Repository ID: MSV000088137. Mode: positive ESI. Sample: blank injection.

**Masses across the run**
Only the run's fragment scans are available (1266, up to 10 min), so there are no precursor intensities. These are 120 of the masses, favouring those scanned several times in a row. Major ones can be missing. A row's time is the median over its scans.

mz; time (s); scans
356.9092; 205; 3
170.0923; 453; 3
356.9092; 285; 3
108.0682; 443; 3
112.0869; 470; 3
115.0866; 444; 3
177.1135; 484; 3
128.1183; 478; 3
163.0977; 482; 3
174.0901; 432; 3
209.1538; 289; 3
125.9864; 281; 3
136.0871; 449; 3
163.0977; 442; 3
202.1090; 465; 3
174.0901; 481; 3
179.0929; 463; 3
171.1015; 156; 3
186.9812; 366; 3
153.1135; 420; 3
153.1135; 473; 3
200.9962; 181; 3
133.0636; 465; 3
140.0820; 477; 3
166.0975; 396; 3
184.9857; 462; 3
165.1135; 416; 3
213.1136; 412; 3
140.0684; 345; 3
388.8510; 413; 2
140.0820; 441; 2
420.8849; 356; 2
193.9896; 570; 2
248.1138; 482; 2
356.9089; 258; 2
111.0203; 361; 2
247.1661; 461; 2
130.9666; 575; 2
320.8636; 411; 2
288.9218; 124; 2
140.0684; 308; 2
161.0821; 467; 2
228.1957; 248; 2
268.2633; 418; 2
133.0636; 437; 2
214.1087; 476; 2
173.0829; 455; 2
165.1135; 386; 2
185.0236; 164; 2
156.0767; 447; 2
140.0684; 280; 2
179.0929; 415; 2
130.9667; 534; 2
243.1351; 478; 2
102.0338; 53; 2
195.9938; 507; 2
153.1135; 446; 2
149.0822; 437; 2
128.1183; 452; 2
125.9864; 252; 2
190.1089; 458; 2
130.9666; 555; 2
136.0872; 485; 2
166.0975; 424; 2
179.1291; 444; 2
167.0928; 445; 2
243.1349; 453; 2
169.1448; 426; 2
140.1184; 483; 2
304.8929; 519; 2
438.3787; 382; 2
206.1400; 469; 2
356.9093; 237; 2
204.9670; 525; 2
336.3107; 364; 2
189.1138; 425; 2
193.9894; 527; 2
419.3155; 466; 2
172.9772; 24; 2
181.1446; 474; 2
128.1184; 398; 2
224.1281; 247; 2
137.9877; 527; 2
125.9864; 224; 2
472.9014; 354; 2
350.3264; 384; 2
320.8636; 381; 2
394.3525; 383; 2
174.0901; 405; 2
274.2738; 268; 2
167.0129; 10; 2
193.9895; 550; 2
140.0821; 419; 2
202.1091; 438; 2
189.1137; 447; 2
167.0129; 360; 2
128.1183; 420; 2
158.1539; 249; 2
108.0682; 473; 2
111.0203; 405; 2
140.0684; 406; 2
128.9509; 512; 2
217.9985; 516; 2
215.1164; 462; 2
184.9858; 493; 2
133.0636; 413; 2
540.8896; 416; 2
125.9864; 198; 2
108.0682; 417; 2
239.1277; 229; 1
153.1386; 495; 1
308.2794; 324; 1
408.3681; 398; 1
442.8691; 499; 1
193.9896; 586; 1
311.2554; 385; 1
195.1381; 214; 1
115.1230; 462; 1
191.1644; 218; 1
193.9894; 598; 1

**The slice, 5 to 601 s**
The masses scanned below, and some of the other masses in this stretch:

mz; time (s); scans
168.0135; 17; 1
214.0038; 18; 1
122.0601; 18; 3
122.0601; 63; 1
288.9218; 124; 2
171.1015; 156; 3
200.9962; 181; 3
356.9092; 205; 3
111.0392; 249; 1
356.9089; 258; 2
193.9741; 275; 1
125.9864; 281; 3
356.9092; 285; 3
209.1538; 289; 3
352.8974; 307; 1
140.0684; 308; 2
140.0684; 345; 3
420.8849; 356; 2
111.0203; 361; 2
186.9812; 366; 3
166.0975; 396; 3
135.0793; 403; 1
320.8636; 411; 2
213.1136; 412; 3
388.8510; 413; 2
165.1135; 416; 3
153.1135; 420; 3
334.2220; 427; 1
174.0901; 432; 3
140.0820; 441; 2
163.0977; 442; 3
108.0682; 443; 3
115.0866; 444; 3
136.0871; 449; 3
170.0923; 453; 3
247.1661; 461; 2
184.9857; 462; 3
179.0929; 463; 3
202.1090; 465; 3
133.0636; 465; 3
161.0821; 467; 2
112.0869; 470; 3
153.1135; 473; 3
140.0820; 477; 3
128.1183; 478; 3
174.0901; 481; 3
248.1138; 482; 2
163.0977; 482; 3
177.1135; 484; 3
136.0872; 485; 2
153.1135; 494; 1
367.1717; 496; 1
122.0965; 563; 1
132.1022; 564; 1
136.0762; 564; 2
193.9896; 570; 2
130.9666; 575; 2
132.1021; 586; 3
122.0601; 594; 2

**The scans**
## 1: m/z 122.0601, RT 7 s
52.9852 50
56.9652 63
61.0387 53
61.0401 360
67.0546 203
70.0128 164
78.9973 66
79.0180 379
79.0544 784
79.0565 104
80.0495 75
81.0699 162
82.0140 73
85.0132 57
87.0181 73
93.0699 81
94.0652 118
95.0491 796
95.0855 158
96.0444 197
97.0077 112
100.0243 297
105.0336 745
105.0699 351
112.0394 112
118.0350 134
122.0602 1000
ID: [M+H]+ of C7H7NO; a weak lead is Benzamide, NC(=O)c1ccccc1 or something close to it. Likely class: Benzene and substituted derivatives.
Structure candidates for C7H7NO [M+H]+, most likely first: Benzamide, NC(=O)c1ccccc1 (0.42); none of these (0.58)
Assigned peaks: 67.0546 = C5H7+ (C2HNO lost); 79.0180 = C5H3O+ (C2H5N lost); 79.0544 = C6H7+ (HNCO lost); 80.0495 = C5H6N+ (C2H2O lost); 94.0652 = C6H8N+ (CO lost); 95.0491 = C6H7O+ (HCN lost); 96.0444 = C5H6NO+ (C2H2 lost); 105.0336 = C7H5O+ (NH3 lost); 122.0602 = C7H8NO+ (precursor)

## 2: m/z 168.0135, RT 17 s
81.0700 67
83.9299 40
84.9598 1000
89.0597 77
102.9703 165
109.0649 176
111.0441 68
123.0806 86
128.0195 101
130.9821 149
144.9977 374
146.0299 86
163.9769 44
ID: No confident formula. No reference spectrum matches.

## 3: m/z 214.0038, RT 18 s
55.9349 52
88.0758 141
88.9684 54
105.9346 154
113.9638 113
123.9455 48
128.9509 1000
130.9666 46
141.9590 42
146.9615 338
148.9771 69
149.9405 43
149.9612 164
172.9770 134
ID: Reads as inorganic or metal-containing ion.

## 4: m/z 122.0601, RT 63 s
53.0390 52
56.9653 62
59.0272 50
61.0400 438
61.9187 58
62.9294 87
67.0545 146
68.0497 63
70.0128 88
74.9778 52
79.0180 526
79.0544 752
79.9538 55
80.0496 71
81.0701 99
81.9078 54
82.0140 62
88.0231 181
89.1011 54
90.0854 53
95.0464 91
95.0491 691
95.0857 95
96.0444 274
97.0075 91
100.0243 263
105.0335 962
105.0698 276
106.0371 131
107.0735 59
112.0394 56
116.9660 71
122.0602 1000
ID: [M+H]+ of C7H7NO; a weak lead is Benzamide, NC(=O)c1ccccc1 or something close to it. Likely class: Benzene and substituted derivatives.
Structure candidates for C7H7NO [M+H]+, most likely first: Benzamide, NC(=O)c1ccccc1 (0.42); none of these (0.58)
Assigned peaks: 53.0390 = C4H5+ (C3H3NO lost); 67.0545 = C5H7+ (C2HNO lost); 68.0497 = C4H6N+ (C3H2O lost); 79.0180 = C5H3O+ (C2H5N lost); 79.0544 = C6H7+ (HNCO lost); 80.0496 = C5H6N+ (C2H2O lost); 95.0491 = C6H7O+ (HCN lost); 96.0444 = C5H6NO+ (C2H2 lost); 105.0335 = C7H5O+ (NH3 lost); 122.0602 = C7H8NO+ (precursor)

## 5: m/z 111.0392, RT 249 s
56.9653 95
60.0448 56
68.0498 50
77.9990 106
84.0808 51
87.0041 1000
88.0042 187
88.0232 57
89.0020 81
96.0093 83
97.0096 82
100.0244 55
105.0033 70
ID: Small ions: 60.0448 C2H6NO+. No confident formula. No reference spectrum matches.

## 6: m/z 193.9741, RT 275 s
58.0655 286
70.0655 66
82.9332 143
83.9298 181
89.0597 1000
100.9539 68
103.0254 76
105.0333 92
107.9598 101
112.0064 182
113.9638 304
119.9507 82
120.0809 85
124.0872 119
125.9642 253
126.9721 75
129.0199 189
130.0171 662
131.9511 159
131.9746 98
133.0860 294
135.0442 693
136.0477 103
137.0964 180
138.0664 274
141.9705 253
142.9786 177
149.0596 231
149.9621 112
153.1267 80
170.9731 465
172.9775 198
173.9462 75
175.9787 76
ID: No confident formula. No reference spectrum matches.

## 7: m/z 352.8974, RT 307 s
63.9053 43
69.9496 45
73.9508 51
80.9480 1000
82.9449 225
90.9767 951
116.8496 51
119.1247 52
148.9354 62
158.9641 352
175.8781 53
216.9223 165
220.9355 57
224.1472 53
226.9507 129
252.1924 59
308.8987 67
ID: Reads as inorganic or metal-containing ion.

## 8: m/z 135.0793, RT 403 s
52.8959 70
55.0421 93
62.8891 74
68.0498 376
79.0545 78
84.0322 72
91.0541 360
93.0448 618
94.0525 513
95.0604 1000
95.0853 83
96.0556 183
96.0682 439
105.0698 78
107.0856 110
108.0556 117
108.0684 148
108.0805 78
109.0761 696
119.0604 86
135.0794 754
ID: Precursor loses HCN to 108.0684, CO to 107.0856. Small ions: 119.0604 C7H7N2+, 108.0556 C5H6N3+, 107.0856 C8H11+, 105.0698 C8H9+, 96.0556 C4H6N3+, 95.0853 C7H11+, 95.0604 C5H7N2+, 93.0448 C5H5N2+, 91.0541 C7H7+, 79.0545 C6H7+, 68.0498 C4H6N+. Possible markers: 91.0541 (benzyl or tropylium). No confident formula. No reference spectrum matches.

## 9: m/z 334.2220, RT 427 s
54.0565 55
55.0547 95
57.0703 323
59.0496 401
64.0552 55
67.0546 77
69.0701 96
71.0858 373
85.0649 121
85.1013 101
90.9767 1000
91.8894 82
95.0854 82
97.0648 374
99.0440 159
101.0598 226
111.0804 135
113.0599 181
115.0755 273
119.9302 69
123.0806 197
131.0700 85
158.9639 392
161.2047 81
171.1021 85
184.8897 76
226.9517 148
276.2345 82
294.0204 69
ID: Ion formula probably C16H32NO6+. This spectrum alone may not be enough to confirm it.
Assigned peaks: 55.0547 = C4H7+; 57.0703 = C4H9+; 59.0496 = C3H7O+; 67.0546 = C5H7+; 69.0701 = C5H9+; 71.0858 = C5H11+; 85.0649 = C5H9O+; 85.1013 = C6H13+; 95.0854 = C7H11+; 97.0648 = C6H9O+; 99.0440 = C5H7O2+; 101.0598 = C5H9O2+; 111.0804 = C7H11O+; 113.0599 = C6H9O2+; 115.0755 = C6H11O2+; 123.0806 = C8H11O+; 131.0700 = C6H11O3+; 171.1021 = C9H15O3+

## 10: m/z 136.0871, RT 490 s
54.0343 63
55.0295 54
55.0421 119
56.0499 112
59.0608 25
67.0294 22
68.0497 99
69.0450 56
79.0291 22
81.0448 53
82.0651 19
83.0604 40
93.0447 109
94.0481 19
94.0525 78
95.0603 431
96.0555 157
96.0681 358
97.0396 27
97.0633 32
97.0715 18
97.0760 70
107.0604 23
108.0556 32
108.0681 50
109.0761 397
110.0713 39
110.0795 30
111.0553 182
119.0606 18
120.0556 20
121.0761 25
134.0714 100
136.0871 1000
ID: The ion is C7H10N3+.
Assigned peaks: 54.0343 = C3H4N+ (C4H6N2 lost); 55.0295 = C2H3N2+ (C5H7N lost); 56.0499 = C3H6N+ (C4H4N2 lost); 59.0608 = C2H7N2+ (C5H3N lost); 67.0294 = C3H3N2+ (C4H7N lost); 68.0497 = C4H6N+ (C3H4N2 lost); 69.0450 = C3H5N2+ (C4H5N lost); 79.0291 = C4H3N2+ (C3H7N lost); 81.0448 = C4H5N2+ (C3H5N lost); 82.0651 = C5H8N+ (C2H2N2 lost); 83.0604 = C4H7N2+ (C3H3N lost); 93.0447 = C5H5N2+ (C2H5N lost); 94.0525 = C5H6N2+•; 95.0603 = C5H7N2+ (C2H3N lost); 96.0555 = C4H6N3+ (C3H4 lost); 97.0760 = C5H9N2+ (C2HN lost); 107.0604 = C6H7N2+ (CH3N lost); 108.0556 = C5H6N3+ (C2H4 lost); 108.0681 = C6H8N2+•; 109.0761 = C6H9N2+ (HCN lost); 110.0713 = C5H8N3+ (C2H2 lost); 119.0606 = C7H7N2+ (NH3 lost); 120.0556 = C6H6N3+ (CH4 lost); 136.0871 = C7H10N3+ (precursor)

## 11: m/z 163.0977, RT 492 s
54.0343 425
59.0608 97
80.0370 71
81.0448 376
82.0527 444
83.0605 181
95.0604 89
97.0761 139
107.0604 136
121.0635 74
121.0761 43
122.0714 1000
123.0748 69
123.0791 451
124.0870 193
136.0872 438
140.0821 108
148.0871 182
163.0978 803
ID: The ion is C8H11N4+.
Assigned peaks: 54.0343 = C3H4N+; 59.0608 = C2H7N2+; 81.0448 = C4H5N2+ (C4H6N2 lost); 83.0605 = C4H7N2+ (C4H4N2 lost); 95.0604 = C5H7N2+ (C3H4N2 lost); 97.0761 = C5H9N2+ (C3H2N2 lost); 107.0604 = C6H7N2+ (C2H4N2 lost); 121.0761 = C7H9N2+ (CH2N2 lost); 122.0714 = C6H8N3+ (C2H3N lost); 123.0791 = C6H9N3+•; 124.0870 = C6H10N3+ (C2HN lost); 136.0872 = C7H10N3+ (HCN lost); 163.0978 = C8H11N4+ (precursor)

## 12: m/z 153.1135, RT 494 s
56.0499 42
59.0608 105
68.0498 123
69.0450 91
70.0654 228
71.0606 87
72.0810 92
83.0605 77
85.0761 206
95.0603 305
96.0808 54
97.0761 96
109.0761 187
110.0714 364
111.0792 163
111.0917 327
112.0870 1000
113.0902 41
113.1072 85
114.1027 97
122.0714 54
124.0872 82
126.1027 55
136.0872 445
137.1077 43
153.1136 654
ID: The ion is C7H13N4+.
Assigned peaks: 56.0499 = C3H6N+ (C4H7N3 lost); 59.0608 = C2H7N2+ (C5H6N2 lost); 68.0498 = C4H6N+ (C3H7N3 lost); 69.0450 = C3H5N2+ (C4H8N2 lost); 70.0654 = C4H8N+ (C3H5N3 lost); 71.0606 = C3H7N2+ (C4H6N2 lost); 72.0810 = C4H10N+ (C3H3N3 lost); 83.0605 = C4H7N2+ (C3H6N2 lost); 85.0761 = C4H9N2+ (C3H4N2 lost); 95.0603 = C5H7N2+ (C2H6N2 lost); 96.0808 = C6H10N+ (CH3N3 lost); 97.0761 = C5H9N2+ (C2H4N2 lost); 109.0761 = C6H9N2+ (CH4N2 lost); 110.0714 = C5H8N3+ (C2H5N lost); 111.0917 = C6H11N2+ (CH2N2 lost); 112.0870 = C5H10N3+ (C2H3N lost); 113.1072 = C6H13N2+ (CN2 lost); 114.1027 = C5H12N3+ (C2HN lost); 122.0714 = C6H8N3+ (CH5N lost); 124.0872 = C6H10N3+ (CH3N lost); 126.1027 = C6H12N3+ (HCN lost); 136.0872 = C7H10N3+ (NH3 lost); 153.1136 = C7H13N4+ (precursor)

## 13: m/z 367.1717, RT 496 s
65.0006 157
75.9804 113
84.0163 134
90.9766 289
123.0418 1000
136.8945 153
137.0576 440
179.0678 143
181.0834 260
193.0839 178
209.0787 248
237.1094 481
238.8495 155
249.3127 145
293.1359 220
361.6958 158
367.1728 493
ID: Ion formula probably C17H28NaO7+.
Assigned peaks: 65.0006 = C2H2NaO+; 123.0418 = C5H8NaO2+; 137.0576 = C6H10NaO2+; 179.0678 = C8H12NaO3+; 181.0834 = C8H14NaO3+; 193.0839 = C9H14NaO3+; 209.0787 = C9H14NaO4+; 237.1094 = C11H18NaO4+; 293.1359 = C14H22NaO5+ (C3H6O2 lost); 367.1728 = C17H28NaO7+ (precursor)

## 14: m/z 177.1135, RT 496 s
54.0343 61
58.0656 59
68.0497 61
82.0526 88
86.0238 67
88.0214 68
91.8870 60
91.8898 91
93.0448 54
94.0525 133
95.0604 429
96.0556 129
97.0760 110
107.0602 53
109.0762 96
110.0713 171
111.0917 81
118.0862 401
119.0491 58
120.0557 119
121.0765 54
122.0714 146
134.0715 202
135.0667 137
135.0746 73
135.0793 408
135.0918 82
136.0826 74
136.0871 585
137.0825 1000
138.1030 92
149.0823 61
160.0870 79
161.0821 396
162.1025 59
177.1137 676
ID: Ion formula probably C9H13N4+.
Assigned peaks: 54.0343 = C3H4N+; 58.0656 = C3H8N+; 68.0497 = C4H6N+; 93.0448 = C5H5N2+ (C4H8N2 lost); 94.0525 = C5H6N2+•; 95.0604 = C5H7N2+ (C4H6N2 lost); 96.0556 = C4H6N3+ (C5H7N lost); 97.0760 = C5H9N2+ (C4H4N2 lost); 107.0602 = C6H7N2+ (C3H6N2 lost); 109.0762 = C6H9N2+ (C3H4N2 lost); 110.0713 = C5H8N3+ (C4H5N lost); 111.0917 = C6H11N2+ (C3H2N2 lost); 120.0557 = C6H6N3+ (C3H7N lost); 121.0765 = C7H9N2+ (C2H4N2 lost); 122.0714 = C6H8N3+ (C3H5N lost); 134.0715 = C7H8N3+ (C2H5N lost); 135.0667 = C6H7N4+ (C3H6 lost); 135.0793 = C7H9N3+•; 135.0918 = C8H11N2+ (CH2N2 lost); 136.0871 = C7H10N3+ (C2H3N lost); 137.0825 = C6H9N4+ (C3H4 lost); 138.1030 = C7H12N3+ (C2HN lost); 149.0823 = C7H9N4+ (C2H4 lost); 160.0870 = C9H10N3+ (NH3 lost); 161.0821 = C8H9N4+ (CH4 lost); 177.1137 = C9H13N4+ (precursor)

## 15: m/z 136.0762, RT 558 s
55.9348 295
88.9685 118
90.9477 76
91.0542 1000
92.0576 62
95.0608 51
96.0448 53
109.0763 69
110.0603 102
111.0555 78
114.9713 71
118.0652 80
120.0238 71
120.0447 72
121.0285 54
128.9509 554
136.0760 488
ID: The ion is C8H10NO+.
Assigned peaks: 91.0542 = C7H7+ (CH3NO lost); 96.0448 = C5H6NO+ (C3H4 lost); 110.0603 = C6H8NO+ (C2H2 lost); 118.0652 = C8H8N+ (H2O lost); 120.0447 = C7H6NO+ (CH4 lost); 136.0760 = C8H10NO+ (precursor)

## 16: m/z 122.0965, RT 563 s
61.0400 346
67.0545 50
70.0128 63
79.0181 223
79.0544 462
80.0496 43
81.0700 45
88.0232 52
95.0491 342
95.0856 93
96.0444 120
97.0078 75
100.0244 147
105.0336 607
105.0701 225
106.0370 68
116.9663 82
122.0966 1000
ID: Ion formula probably C8H12N+. This spectrum alone may not be enough to confirm it.

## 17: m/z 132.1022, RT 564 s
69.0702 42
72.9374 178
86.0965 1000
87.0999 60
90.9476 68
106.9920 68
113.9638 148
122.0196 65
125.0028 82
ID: Likely formula C6H13NO2 ([M+H]+, ion C6H14NO2+). Likely class: Carboxylic acids and derivatives.
Structure candidates for C6H13NO2 [M+H]+, most likely first: Leucine, CC(C)CC(N)C(=O)O (0.15); Isoleucine, CCC(C)C(N)C(=O)O (0.12); Norleucine, CCCCC(N)C(=O)O (0.05); none of these (0.68)
Assigned peaks: 69.0702 = C5H9+ (CH5NO2 lost); 86.0965 = C5H12N+ (CH2O2 lost)

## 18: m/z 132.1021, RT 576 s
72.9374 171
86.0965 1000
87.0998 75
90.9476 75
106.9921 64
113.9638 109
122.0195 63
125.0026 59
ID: Likely formula C6H13NO2 ([M+H]+, ion C6H14NO2+). Likely class: Carboxylic acids and derivatives.
Structure candidates for C6H13NO2 [M+H]+, most likely first: Leucine, CC(C)CC(N)C(=O)O (0.15); Isoleucine, CCC(C)C(N)C(=O)O (0.12); Norleucine, CCCCC(N)C(=O)O (0.05); none of these (0.68)
Assigned peaks: 86.0965 = C5H12N+ (CH2O2 lost)

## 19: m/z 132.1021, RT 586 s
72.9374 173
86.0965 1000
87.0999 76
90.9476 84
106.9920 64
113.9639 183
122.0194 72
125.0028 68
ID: Likely formula C6H13NO2 ([M+H]+, ion C6H14NO2+). Likely class: Carboxylic acids and derivatives.
Structure candidates for C6H13NO2 [M+H]+, most likely first: Leucine, CC(C)CC(N)C(=O)O (0.14); Isoleucine, CCC(C)C(N)C(=O)O (0.12); Norleucine, CCCCC(N)C(=O)O (0.05); none of these (0.69)
Assigned peaks: 86.0965 = C5H12N+ (CH2O2 lost)

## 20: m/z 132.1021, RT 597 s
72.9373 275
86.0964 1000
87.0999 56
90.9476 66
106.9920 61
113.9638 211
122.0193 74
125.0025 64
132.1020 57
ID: Likely formula C6H13NO2 ([M+H]+, ion C6H14NO2+). Likely class: Carboxylic acids and derivatives.
Structure candidates for C6H13NO2 [M+H]+, most likely first: Leucine, CC(C)CC(N)C(=O)O (0.15); Isoleucine, CCC(C)C(N)C(=O)O (0.12); Norleucine, CCCCC(N)C(=O)O (0.05); none of these (0.68)
Assigned peaks: 86.0964 = C5H12N+ (CH2O2 lost); 132.1020 = C6H14NO2+ (precursor)

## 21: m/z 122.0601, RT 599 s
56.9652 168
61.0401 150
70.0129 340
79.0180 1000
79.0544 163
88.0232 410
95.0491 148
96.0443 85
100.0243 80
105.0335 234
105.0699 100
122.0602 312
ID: The ion is C7H8NO+. Likely class: Benzene and substituted derivatives.
Assigned peaks: 79.0180 = C5H3O+ (C2H5N lost); 79.0544 = C6H7+ (HNCO lost); 95.0491 = C6H7O+ (HCN lost); 96.0443 = C5H6NO+ (C2H2 lost); 105.0335 = C7H5O+ (NH3 lost); 122.0602 = C7H8NO+ (precursor)

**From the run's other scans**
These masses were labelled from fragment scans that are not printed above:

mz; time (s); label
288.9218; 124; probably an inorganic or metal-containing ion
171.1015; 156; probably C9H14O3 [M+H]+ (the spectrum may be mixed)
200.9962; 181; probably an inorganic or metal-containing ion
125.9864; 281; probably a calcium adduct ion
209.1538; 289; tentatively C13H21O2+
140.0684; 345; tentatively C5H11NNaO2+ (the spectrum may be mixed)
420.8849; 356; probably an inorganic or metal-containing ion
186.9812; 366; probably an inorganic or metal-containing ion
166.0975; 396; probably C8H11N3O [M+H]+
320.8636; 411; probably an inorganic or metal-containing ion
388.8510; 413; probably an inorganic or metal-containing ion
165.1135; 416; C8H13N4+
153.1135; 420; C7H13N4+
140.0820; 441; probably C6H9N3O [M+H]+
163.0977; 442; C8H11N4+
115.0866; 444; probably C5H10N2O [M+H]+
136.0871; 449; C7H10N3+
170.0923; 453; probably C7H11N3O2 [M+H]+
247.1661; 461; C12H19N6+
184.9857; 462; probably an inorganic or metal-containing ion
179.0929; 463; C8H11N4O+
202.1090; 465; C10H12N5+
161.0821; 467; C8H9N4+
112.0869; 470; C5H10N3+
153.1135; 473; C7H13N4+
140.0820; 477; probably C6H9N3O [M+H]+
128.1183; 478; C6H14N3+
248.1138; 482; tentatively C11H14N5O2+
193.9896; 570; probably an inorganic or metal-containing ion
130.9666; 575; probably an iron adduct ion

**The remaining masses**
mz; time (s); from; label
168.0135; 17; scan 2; no label
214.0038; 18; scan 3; probably an inorganic or metal-containing ion
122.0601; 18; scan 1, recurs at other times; tentatively Benzamide or an isomer, C7H7NO [M+H]+ (perhaps background, or a peak's tail)
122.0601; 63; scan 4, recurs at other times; tentatively Benzamide or an isomer, C7H7NO [M+H]+ (perhaps background, or a peak's tail)
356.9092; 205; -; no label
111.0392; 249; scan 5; no label
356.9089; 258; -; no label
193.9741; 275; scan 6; no label
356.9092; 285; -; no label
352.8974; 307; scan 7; probably an inorganic or metal-containing ion
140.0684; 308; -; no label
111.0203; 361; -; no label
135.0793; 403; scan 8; no label
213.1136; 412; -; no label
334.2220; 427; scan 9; tentatively C16H32NO6+
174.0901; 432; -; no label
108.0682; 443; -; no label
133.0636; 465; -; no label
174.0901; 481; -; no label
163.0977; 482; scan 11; C8H11N4+
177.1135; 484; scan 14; tentatively C9H13N4+
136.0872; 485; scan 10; C7H10N3+
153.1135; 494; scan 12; C7H13N4+
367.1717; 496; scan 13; tentatively C17H28NaO7+
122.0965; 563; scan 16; tentatively C8H12N+
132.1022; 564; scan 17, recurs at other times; probably C6H13NO2 [M+H]+ (perhaps background, or a peak's tail)
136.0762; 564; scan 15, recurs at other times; C8H10NO+ (perhaps background, or a peak's tail)
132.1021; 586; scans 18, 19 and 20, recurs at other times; probably C6H13NO2 [M+H]+ (perhaps background, or a peak's tail)
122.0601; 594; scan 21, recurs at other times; C7H8NO+ (perhaps background, or a peak's tail)